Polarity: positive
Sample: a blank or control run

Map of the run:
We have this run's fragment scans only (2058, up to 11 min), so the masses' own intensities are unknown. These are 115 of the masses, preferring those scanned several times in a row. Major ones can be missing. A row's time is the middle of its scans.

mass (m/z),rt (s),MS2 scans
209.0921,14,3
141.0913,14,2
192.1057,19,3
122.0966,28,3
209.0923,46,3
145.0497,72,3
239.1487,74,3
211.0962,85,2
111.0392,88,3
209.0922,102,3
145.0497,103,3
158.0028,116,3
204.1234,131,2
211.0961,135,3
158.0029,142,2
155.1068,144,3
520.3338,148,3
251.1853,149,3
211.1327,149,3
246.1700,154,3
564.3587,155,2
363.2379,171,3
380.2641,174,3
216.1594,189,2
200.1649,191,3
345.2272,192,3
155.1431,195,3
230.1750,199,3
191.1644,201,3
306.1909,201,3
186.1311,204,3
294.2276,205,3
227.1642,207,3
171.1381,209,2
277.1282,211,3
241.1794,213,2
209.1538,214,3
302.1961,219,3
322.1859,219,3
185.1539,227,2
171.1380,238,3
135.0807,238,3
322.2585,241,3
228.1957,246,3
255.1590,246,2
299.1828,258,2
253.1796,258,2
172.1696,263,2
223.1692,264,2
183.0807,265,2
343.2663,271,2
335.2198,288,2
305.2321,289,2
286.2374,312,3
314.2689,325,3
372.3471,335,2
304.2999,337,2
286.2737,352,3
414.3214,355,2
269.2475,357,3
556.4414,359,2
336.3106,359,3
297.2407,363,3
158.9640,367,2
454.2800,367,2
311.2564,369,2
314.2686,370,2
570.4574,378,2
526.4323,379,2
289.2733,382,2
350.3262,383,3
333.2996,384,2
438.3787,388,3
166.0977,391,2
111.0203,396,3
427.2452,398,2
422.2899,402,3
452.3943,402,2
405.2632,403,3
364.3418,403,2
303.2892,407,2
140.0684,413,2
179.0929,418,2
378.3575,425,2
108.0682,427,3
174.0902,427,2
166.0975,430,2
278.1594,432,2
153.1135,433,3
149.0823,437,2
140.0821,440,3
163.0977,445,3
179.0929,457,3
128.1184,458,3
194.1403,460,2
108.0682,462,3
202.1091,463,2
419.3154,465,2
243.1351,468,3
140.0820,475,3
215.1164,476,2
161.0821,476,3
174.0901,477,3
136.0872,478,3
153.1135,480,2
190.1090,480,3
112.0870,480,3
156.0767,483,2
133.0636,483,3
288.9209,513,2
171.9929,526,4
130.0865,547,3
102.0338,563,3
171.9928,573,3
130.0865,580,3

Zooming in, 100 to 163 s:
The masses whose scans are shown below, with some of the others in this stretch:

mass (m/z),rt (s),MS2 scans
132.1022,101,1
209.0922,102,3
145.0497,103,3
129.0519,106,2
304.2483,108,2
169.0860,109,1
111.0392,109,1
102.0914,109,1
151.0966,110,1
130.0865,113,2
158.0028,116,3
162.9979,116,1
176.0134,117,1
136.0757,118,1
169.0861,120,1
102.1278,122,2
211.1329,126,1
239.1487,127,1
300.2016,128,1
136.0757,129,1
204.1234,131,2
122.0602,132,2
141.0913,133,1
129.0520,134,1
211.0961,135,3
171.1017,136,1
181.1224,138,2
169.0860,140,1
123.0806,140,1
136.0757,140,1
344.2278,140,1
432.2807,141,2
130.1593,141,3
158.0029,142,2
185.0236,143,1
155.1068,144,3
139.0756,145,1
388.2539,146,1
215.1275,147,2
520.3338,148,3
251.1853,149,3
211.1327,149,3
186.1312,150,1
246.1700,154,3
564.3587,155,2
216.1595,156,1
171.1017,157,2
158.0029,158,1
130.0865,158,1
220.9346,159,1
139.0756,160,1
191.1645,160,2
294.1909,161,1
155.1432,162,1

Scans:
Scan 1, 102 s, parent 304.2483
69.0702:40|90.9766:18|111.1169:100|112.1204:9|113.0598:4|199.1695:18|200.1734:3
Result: Tentative composition C16H34NO4+. This spectrum alone may not be enough to confirm it.
Fragment ions:
  m/z 69.0702 C5H9+
  m/z 111.1169 C8H15+
  m/z 199.1695 C12H23O2+
Possible structures for C16H30O4 [M+NH4]+ (probability):
  0.47 2,2,4-Trimethyl-1,3-pentadienol diisobutyrate, CC(C)C(=O)OCC(C)(C)C(OC(=O)C(C)C)C(C)C
  0.05 (3-butanoyloxy-2,2,4-trimethylpentyl) butanoate, CCCC(=O)OCC(C)(C)C(OC(=O)CCC)C(C)C
  0.48 other

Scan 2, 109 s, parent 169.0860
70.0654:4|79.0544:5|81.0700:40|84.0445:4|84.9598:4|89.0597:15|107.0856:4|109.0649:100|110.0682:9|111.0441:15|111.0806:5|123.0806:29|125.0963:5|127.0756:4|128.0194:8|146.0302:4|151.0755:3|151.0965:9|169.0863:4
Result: Composition C9H13O3+; not identified further.
Fragment ions:
  m/z 79.0544 C6H7+ loss of C3H6O3
  m/z 81.0700 C6H9+ loss of C3H4O3
  m/z 89.0597 C4H9O2+ loss of C5H4O
  m/z 109.0649 C7H9O+ loss of C2H4O2
  m/z 111.0441 C6H7O2+ loss of C3H6O
  m/z 111.0806 C7H11O+ loss of C2H2O2
  m/z 125.0963 C8H13O+ loss of CO2
  m/z 169.0863 precursor

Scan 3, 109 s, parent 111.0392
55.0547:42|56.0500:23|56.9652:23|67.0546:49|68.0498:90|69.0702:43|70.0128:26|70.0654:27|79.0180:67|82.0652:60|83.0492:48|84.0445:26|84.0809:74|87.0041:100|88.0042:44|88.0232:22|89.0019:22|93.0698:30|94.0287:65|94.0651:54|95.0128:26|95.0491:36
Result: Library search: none. No confident formula.

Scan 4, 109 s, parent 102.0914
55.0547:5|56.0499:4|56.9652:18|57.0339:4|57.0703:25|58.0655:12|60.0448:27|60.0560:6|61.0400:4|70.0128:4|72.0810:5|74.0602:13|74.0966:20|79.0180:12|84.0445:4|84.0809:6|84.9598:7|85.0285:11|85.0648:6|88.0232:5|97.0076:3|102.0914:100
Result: Composition C5H12NO+; not identified further.
Fragment ions:
  m/z 55.0547 C4H7+ loss of CH5NO
  m/z 56.0499 C3H6N+ loss of C2H6O
  m/z 57.0339 C3H5O+ loss of C2H7N
  m/z 57.0703 C4H9+ loss of CH3NO
  m/z 58.0655 C3H8N+ loss of C2H4O
  m/z 60.0448 C2H6NO+ loss of C3H6
  m/z 72.0810 C4H10N+ loss of CH2O
  m/z 74.0602 C3H8NO+ loss of C2H4
  m/z 74.0966 C4H12N+ loss of CO
  m/z 84.0809 C5H10N+ loss of H2O
  m/z 85.0648 C5H9O+ loss of NH3
  m/z 102.0914 precursor

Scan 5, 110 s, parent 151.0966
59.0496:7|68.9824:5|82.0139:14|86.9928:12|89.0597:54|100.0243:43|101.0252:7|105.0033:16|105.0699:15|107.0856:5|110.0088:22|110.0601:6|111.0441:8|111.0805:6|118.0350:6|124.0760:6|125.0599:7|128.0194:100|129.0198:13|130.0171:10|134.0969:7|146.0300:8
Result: Composition C6H15O4+; not identified further. Some main peaks are unassigned, so the spectrum may be mixed.

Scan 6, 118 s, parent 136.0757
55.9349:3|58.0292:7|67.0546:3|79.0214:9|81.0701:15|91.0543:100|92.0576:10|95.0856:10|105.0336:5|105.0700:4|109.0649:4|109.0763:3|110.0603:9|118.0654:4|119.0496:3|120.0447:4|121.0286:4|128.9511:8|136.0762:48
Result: Composition C8H10NO+; not identified further.
Fragment ions:
  m/z 58.0292 C2H4NO+ loss of C6H6
  m/z 81.0701 C6H9+ loss of C2HNO
  m/z 91.0543 C7H7+ loss of CH3NO
  m/z 105.0336 C7H5O+ loss of CH5N
  m/z 109.0649 C7H9O+ loss of HCN
  m/z 110.0603 C6H8NO+ loss of C2H2
  m/z 136.0762 precursor

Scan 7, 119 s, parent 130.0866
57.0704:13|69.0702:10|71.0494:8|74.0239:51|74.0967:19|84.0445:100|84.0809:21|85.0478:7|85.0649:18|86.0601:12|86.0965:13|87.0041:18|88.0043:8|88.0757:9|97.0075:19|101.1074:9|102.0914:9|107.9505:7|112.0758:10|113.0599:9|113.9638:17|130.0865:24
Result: Composition C6H12NO2+; not identified further. Class: Carboxylic acids and derivatives.
Fragment ions:
  m/z 57.0704 C4H9+ loss of C2H3NO2
  m/z 69.0702 C5H9+ loss of CH3NO2
  m/z 71.0494 C4H7O+ loss of C2H5NO
  m/z 74.0239 C2H4NO2+ loss of C4H8
  m/z 74.0967 C4H12N+ loss of C2O2
  m/z 84.0445 C4H6NO+ loss of C2H6O
  m/z 84.0809 C5H10N+ loss of CH2O2
  m/z 85.0649 C5H9O+ loss of CH3NO
  m/z 86.0601 C4H8NO+ loss of C2H4O
  m/z 86.0965 C5H12N+ loss of CO2
  m/z 88.0757 C4H10NO+ loss of C2H2O
  m/z 102.0914 C5H12NO+ loss of CO
  m/z 112.0758 C6H10NO+ loss of H2O
  m/z 113.0599 C6H9O2+ loss of NH3
  m/z 130.0865 precursor
Possible structures for C6H13NO3 [M+H-H2O]+ (probability):
  0.06 CC(C)C(O)C(N)C(=O)O
  0.04 Hydroxyisoleucine, CC(O)C(C)C(N)C(=O)O
  0.90 other

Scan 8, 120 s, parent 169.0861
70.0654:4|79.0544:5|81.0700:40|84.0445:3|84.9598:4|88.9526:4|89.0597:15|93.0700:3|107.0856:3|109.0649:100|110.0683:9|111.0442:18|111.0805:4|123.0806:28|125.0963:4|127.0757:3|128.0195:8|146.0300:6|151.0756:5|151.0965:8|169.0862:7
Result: Composition C9H13O3+; not identified further.
Fragment ions:
  m/z 79.0544 C6H7+ loss of C3H6O3
  m/z 81.0700 C6H9+ loss of C3H4O3
  m/z 89.0597 C4H9O2+ loss of C5H4O
  m/z 109.0649 C7H9O+ loss of C2H4O2
  m/z 111.0442 C6H7O2+ loss of C3H6O
  m/z 151.0756 C9H11O2+ loss of H2O
  m/z 169.0862 precursor

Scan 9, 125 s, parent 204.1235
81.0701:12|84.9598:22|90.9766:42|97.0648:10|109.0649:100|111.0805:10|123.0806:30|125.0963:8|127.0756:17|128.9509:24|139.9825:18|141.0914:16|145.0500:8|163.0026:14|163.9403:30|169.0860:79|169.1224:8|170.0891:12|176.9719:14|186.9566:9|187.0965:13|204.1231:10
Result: Likely formula C9H14O4 ([M+NH4]+, ion C9H18NO4+).
Fragment ions:
  m/z 81.0701 C6H9+
  m/z 97.0648 C6H9O+
  m/z 109.0649 C7H9O+
  m/z 111.0805 C7H11O+ loss of C2H7NO3
  m/z 125.0963 C8H13O+ loss of CH5NO3
  m/z 127.0756 C7H11O2+ loss of C2H7NO2
  m/z 141.0914 C8H13O2+ loss of CH5NO2
  m/z 145.0500 C6H9O4+ loss of C3H9N
  m/z 169.0860 C9H13O3+ loss of H2O + NH3
  m/z 187.0965 C9H15O4+ loss of NH3
  m/z 204.1231 precursor
Possible structures for C9H14O4 [M+NH4]+ (probability):
  0.35 1,1-Cyclopentanediacetic acid, O=C(O)CC1(CC(=O)O)CCCC1
  0.65 other

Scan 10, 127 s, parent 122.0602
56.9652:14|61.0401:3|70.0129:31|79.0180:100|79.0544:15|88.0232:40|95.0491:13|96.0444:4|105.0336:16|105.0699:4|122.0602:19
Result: Composition C7H8NO+; not identified further.
Fragment ions:
  m/z 79.0180 C5H3O+ loss of C2H5N
  m/z 79.0544 C6H7+ loss of HNCO
  m/z 95.0491 C6H7O+ loss of HCN
  m/z 105.0336 C7H5O+ loss of NH3
  m/z 122.0602 precursor

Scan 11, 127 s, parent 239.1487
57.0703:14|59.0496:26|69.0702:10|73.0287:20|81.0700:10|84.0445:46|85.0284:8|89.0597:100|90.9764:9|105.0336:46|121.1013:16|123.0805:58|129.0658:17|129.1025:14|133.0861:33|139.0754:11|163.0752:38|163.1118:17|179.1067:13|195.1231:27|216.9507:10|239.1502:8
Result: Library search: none. No confident formula. Small ions: 133.0861 C6H13O3+, 129.1025 C6H13N2O+, 129.0658 C5H9N2O2+, 89.0597 C4H9O2+, 84.0445 C4H6NO+, 69.0702 C5H9+, 59.0496 C3H7O+, 57.0703 C4H9+. Commonly read as 133.0861 (polyethylene glycol unit), 89.0597 (polyethylene glycol unit), 84.0445 (glutamate or glutamine fragment), though other structures fit.

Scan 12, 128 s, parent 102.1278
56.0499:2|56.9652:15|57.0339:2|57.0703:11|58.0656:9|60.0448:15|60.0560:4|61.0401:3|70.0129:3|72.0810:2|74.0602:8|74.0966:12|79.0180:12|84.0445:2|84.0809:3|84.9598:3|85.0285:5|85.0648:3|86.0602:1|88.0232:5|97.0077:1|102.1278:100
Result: Tentative composition C6H16N+.

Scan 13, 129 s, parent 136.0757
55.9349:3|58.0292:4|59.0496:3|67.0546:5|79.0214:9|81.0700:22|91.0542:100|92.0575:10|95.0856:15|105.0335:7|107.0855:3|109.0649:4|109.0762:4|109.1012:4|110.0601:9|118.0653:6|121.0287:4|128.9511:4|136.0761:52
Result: Composition C8H10NO+; not identified further.
Fragment ions:
  m/z 58.0292 C2H4NO+ loss of C6H6
  m/z 67.0546 C5H7+ loss of C3H3NO
  m/z 81.0700 C6H9+ loss of C2HNO
  m/z 91.0542 C7H7+ loss of CH3NO
  m/z 105.0335 C7H5O+ loss of CH5N
  m/z 109.0649 C7H9O+ loss of HCN
  m/z 110.0601 C6H8NO+ loss of C2H2
  m/z 118.0653 C8H8N+ loss of H2O
  m/z 136.0761 precursor

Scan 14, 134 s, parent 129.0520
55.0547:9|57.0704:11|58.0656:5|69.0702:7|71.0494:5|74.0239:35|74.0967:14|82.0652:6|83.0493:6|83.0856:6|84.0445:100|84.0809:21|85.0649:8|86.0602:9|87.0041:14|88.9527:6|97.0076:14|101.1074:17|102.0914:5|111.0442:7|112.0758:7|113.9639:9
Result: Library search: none. No confident formula. Losses from the precursor: C3H6 to 87.0041. Small ions: 84.0445 C4H6NO+, 74.0239 C2H4NO2+, 57.0704 C4H9+. Commonly read as 84.0445 (glutamate or glutamine fragment), though other structures fit.

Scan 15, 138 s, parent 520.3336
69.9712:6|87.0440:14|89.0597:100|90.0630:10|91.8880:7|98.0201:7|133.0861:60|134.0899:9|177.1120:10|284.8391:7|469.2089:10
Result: C22H46O12, [M+NH4]+: undecaethylene glycol or an isomer (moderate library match). O(CCO)CCOCCOCCOCCOCCOCCOCCOCCOCCOCCO.
Fragment ions:
  m/z 87.0440 C4H7O2+
  m/z 89.0597 C4H9O2+
  m/z 133.0861 C6H13O3+
  m/z 177.1120 C8H17O4+

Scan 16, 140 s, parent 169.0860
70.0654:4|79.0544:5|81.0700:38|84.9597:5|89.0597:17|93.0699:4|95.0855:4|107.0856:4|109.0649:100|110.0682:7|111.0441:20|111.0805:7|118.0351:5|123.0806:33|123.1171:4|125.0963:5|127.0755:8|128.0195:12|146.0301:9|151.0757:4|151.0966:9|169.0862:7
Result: Composition C9H13O3+; not identified further.
Fragment ions:
  m/z 79.0544 C6H7+ loss of C3H6O3
  m/z 81.0700 C6H9+ loss of C3H4O3
  m/z 89.0597 C4H9O2+ loss of C5H4O
  m/z 93.0699 C7H9+ loss of C2H4O3
  m/z 107.0856 C8H11+ loss of CH2O3
  m/z 109.0649 C7H9O+ loss of C2H4O2
  m/z 111.0441 C6H7O2+ loss of C3H6O
  m/z 111.0805 C7H11O+ loss of C2H2O2
  m/z 125.0963 C8H13O+ loss of CO2
  m/z 127.0755 C7H11O2+ loss of C2H2O
  m/z 151.0757 C9H11O2+ loss of H2O
  m/z 169.0862 precursor

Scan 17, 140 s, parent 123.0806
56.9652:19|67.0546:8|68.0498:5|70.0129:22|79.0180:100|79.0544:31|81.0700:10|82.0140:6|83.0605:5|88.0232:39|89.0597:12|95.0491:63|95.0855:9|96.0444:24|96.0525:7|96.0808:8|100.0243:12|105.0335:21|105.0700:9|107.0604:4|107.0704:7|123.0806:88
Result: Likely formula C8H10O ([M+H]+, ion C8H11O+).
Fragment ions:
  m/z 67.0546 C5H7+ loss of C3H4O
  m/z 79.0180 C5H3O+ loss of C3H8
  m/z 79.0544 C6H7+ loss of C2H4O
  m/z 81.0700 C6H9+ loss of C2H2O
  m/z 95.0491 C6H7O+ loss of C2H4
  m/z 95.0855 C7H11+ loss of CO
  m/z 105.0700 C8H9+ loss of H2O

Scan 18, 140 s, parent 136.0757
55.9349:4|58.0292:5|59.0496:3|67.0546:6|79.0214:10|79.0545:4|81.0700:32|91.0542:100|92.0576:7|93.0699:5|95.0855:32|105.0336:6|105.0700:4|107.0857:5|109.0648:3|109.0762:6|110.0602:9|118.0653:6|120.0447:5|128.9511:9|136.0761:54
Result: Composition C8H10NO+; not identified further.
Fragment ions:
  m/z 58.0292 C2H4NO+ loss of C6H6
  m/z 67.0546 C5H7+ loss of C3H3NO
  m/z 79.0545 C6H7+ loss of C2H3NO
  m/z 81.0700 C6H9+ loss of C2HNO
  m/z 91.0542 C7H7+ loss of CH3NO
  m/z 93.0699 C7H9+ loss of HNCO
  m/z 105.0336 C7H5O+ loss of CH5N
  m/z 110.0602 C6H8NO+ loss of C2H2
  m/z 118.0653 C8H8N+ loss of H2O
  m/z 120.0447 C7H6NO+ loss of CH4
  m/z 136.0761 precursor

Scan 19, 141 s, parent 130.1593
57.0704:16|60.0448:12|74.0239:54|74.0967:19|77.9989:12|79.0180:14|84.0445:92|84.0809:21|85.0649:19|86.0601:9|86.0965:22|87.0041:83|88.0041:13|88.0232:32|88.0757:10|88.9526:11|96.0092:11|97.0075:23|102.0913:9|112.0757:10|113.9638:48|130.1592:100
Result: Tentative composition C8H20N+. Some main peaks are unassigned, so the spectrum may be mixed.

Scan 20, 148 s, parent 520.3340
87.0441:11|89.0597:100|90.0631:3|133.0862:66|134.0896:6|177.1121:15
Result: undecaethylene glycol, C22H46O12, [M+NH4]+, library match (level 2). SMILES OCCOCCOCCOCCOCCOCCOCCOCCOCCOCCOCCO.
Fragment ions:
  m/z 87.0441 C4H7O2+
  m/z 89.0597 C4H9O2+ (piece *CCOCCO)
  m/z 133.0862 C6H13O3+ (piece *CCOCCOCCO)
  m/z 177.1121 C8H17O4+ (piece *CCOCCOCCOCCO)

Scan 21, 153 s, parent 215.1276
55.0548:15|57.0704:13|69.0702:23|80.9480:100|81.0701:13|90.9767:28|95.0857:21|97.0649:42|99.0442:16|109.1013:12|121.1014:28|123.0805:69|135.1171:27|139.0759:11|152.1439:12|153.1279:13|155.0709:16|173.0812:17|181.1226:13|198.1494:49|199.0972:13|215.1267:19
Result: Tentative composition C11H19O4+.
Fragment ions:
  m/z 55.0548 C4H7+
  m/z 57.0704 C4H9+
  m/z 69.0702 C5H9+
  m/z 81.0701 C6H9+
  m/z 95.0857 C7H11+
  m/z 97.0649 C6H9O+
  m/z 99.0442 C5H7O2+
  m/z 109.1013 C8H13+
  m/z 121.1014 C9H13+ loss of C2H6O4
  m/z 135.1171 C10H15+ loss of CH4O4
  m/z 139.0759 C8H11O2+ loss of C3H8O2
  m/z 153.1279 C10H17O+ loss of CH2O3
  m/z 155.0709 C8H11O3+ loss of C3H8O
  m/z 173.0812 C8H13O4+ loss of C3H6
  m/z 199.0972 C10H15O4+ loss of CH4
  m/z 215.1267 precursor

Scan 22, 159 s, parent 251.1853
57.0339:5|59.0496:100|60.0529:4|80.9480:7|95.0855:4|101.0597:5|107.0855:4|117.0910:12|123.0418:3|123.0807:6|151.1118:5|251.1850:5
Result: Likely formula C12H26O5 ([M+H]+, ion C12H27O5+). Class: Organooxygen compounds.
Fragment ions:
  m/z 57.0339 C3H5O+
  m/z 59.0496 C3H7O+
  m/z 95.0855 C7H11+
  m/z 101.0597 C5H9O2+
  m/z 117.0910 C6H13O2+
  m/z 151.1118 C10H15O+
  m/z 251.1850 precursor
Possible structures for C12H26O5 [M+H]+ (probability):
  0.52 Tetrapropylene glycol, CC(O)COC(C)COC(C)COC(C)CO
  0.05 CC(O)COC(C)COCC(C)OCC(C)O
  0.05 1-[2-[2-(2-hydroxypropoxy)propoxy]propoxy]propan-2-ol, CC(O)COCC(C)OCC(C)OCC(C)O
  0.05 CC(O)COCC(C)OC(C)COCC(C)O
  0.33 other

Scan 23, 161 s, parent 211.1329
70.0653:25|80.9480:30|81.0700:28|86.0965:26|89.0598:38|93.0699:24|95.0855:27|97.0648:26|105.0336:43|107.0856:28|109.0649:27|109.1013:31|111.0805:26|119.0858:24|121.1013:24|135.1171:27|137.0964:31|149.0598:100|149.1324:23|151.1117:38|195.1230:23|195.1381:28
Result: The ion is best explained as C12H19O3+.
Fragment ions:
  m/z 81.0700 C6H9+
  m/z 93.0699 C7H9+
  m/z 95.0855 C7H11+
  m/z 97.0648 C6H9O+
  m/z 105.0336 C7H5O+
  m/z 107.0856 C8H11+
  m/z 109.0649 C7H9O+
  m/z 109.1013 C8H13+
  m/z 111.0805 C7H11O+
  m/z 119.0858 C9H11+ loss of C3H8O3
  m/z 121.1013 C9H13+ loss of C3H6O3
  m/z 135.1171 C10H15+ loss of C2H4O3
  m/z 137.0964 C9H13O+ loss of C3H6O2
  m/z 149.0598 C9H9O2+
  m/z 149.1324 C11H17+ loss of CH2O3
  m/z 151.1117 C10H15O+ loss of C2H4O2

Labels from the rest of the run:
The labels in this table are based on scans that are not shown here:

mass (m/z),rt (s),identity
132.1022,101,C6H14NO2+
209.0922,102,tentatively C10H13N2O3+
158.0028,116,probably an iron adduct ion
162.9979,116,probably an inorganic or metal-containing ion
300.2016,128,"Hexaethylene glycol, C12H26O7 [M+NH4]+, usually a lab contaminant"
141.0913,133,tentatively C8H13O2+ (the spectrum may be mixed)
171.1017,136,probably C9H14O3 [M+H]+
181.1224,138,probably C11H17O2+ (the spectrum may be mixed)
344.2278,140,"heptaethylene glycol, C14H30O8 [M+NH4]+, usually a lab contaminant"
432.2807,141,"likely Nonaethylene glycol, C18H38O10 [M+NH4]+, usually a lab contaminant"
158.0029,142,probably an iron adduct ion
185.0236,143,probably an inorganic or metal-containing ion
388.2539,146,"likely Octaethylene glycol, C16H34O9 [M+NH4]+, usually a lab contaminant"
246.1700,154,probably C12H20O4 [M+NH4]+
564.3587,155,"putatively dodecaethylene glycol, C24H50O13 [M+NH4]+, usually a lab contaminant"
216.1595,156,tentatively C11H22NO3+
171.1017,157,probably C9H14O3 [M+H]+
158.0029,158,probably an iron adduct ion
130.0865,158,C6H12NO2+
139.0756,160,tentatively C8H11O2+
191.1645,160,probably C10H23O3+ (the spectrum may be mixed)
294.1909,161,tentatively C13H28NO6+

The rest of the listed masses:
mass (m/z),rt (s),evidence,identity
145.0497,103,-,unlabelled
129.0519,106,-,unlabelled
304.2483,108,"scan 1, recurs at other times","tentatively C16H34NO4+ (perhaps background, or a peak's tail)"
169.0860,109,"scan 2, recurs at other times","C9H13O3+ (perhaps background, or a peak's tail)"
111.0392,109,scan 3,unlabelled
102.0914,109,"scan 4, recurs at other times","C5H12NO+ (perhaps background, or a peak's tail)"
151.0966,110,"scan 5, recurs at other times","probably C6H15O4+ (the spectrum may be mixed) (perhaps background, or a peak's tail)"
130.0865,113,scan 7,C6H12NO2+
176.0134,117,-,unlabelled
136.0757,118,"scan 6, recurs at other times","C8H10NO+ (perhaps background, or a peak's tail)"
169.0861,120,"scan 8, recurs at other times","C9H13O3+ (perhaps background, or a peak's tail)"
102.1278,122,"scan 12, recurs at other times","tentatively C6H16N+ (perhaps background, or a peak's tail)"
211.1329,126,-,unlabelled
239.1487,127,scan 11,unlabelled
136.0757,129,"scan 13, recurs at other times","C8H10NO+ (perhaps background, or a peak's tail)"
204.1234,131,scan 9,probably C9H14O4 [M+NH4]+
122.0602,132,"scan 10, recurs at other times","C7H8NO+ (perhaps background, or a peak's tail)"
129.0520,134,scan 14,unlabelled
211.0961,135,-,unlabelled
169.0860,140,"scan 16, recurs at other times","C9H13O3+ (perhaps background, or a peak's tail)"
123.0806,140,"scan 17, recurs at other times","probably C8H10O [M+H]+ (perhaps background, or a peak's tail)"
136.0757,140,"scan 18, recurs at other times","C8H10NO+ (perhaps background, or a peak's tail)"
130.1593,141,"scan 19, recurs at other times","tentatively C8H20N+ (the spectrum may be mixed) (perhaps background, or a peak's tail)"
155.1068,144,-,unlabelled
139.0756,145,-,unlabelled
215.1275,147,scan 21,tentatively C11H19O4+
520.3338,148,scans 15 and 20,"putatively undecaethylene glycol, C22H46O12 [M+NH4]+, usually a lab contaminant"
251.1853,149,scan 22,probably C12H26O5 [M+H]+
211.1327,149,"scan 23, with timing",probably [M+H-H2O]+ of the molecule that gives 246.1700 (C12H20O4)
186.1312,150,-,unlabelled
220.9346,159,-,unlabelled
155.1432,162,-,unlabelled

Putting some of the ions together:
- At 154 s, 2 masses probably come from one molecule, C12H20O4: 246.1700 [M+NH4]+ and 211.1327 [M+H-H2O]+.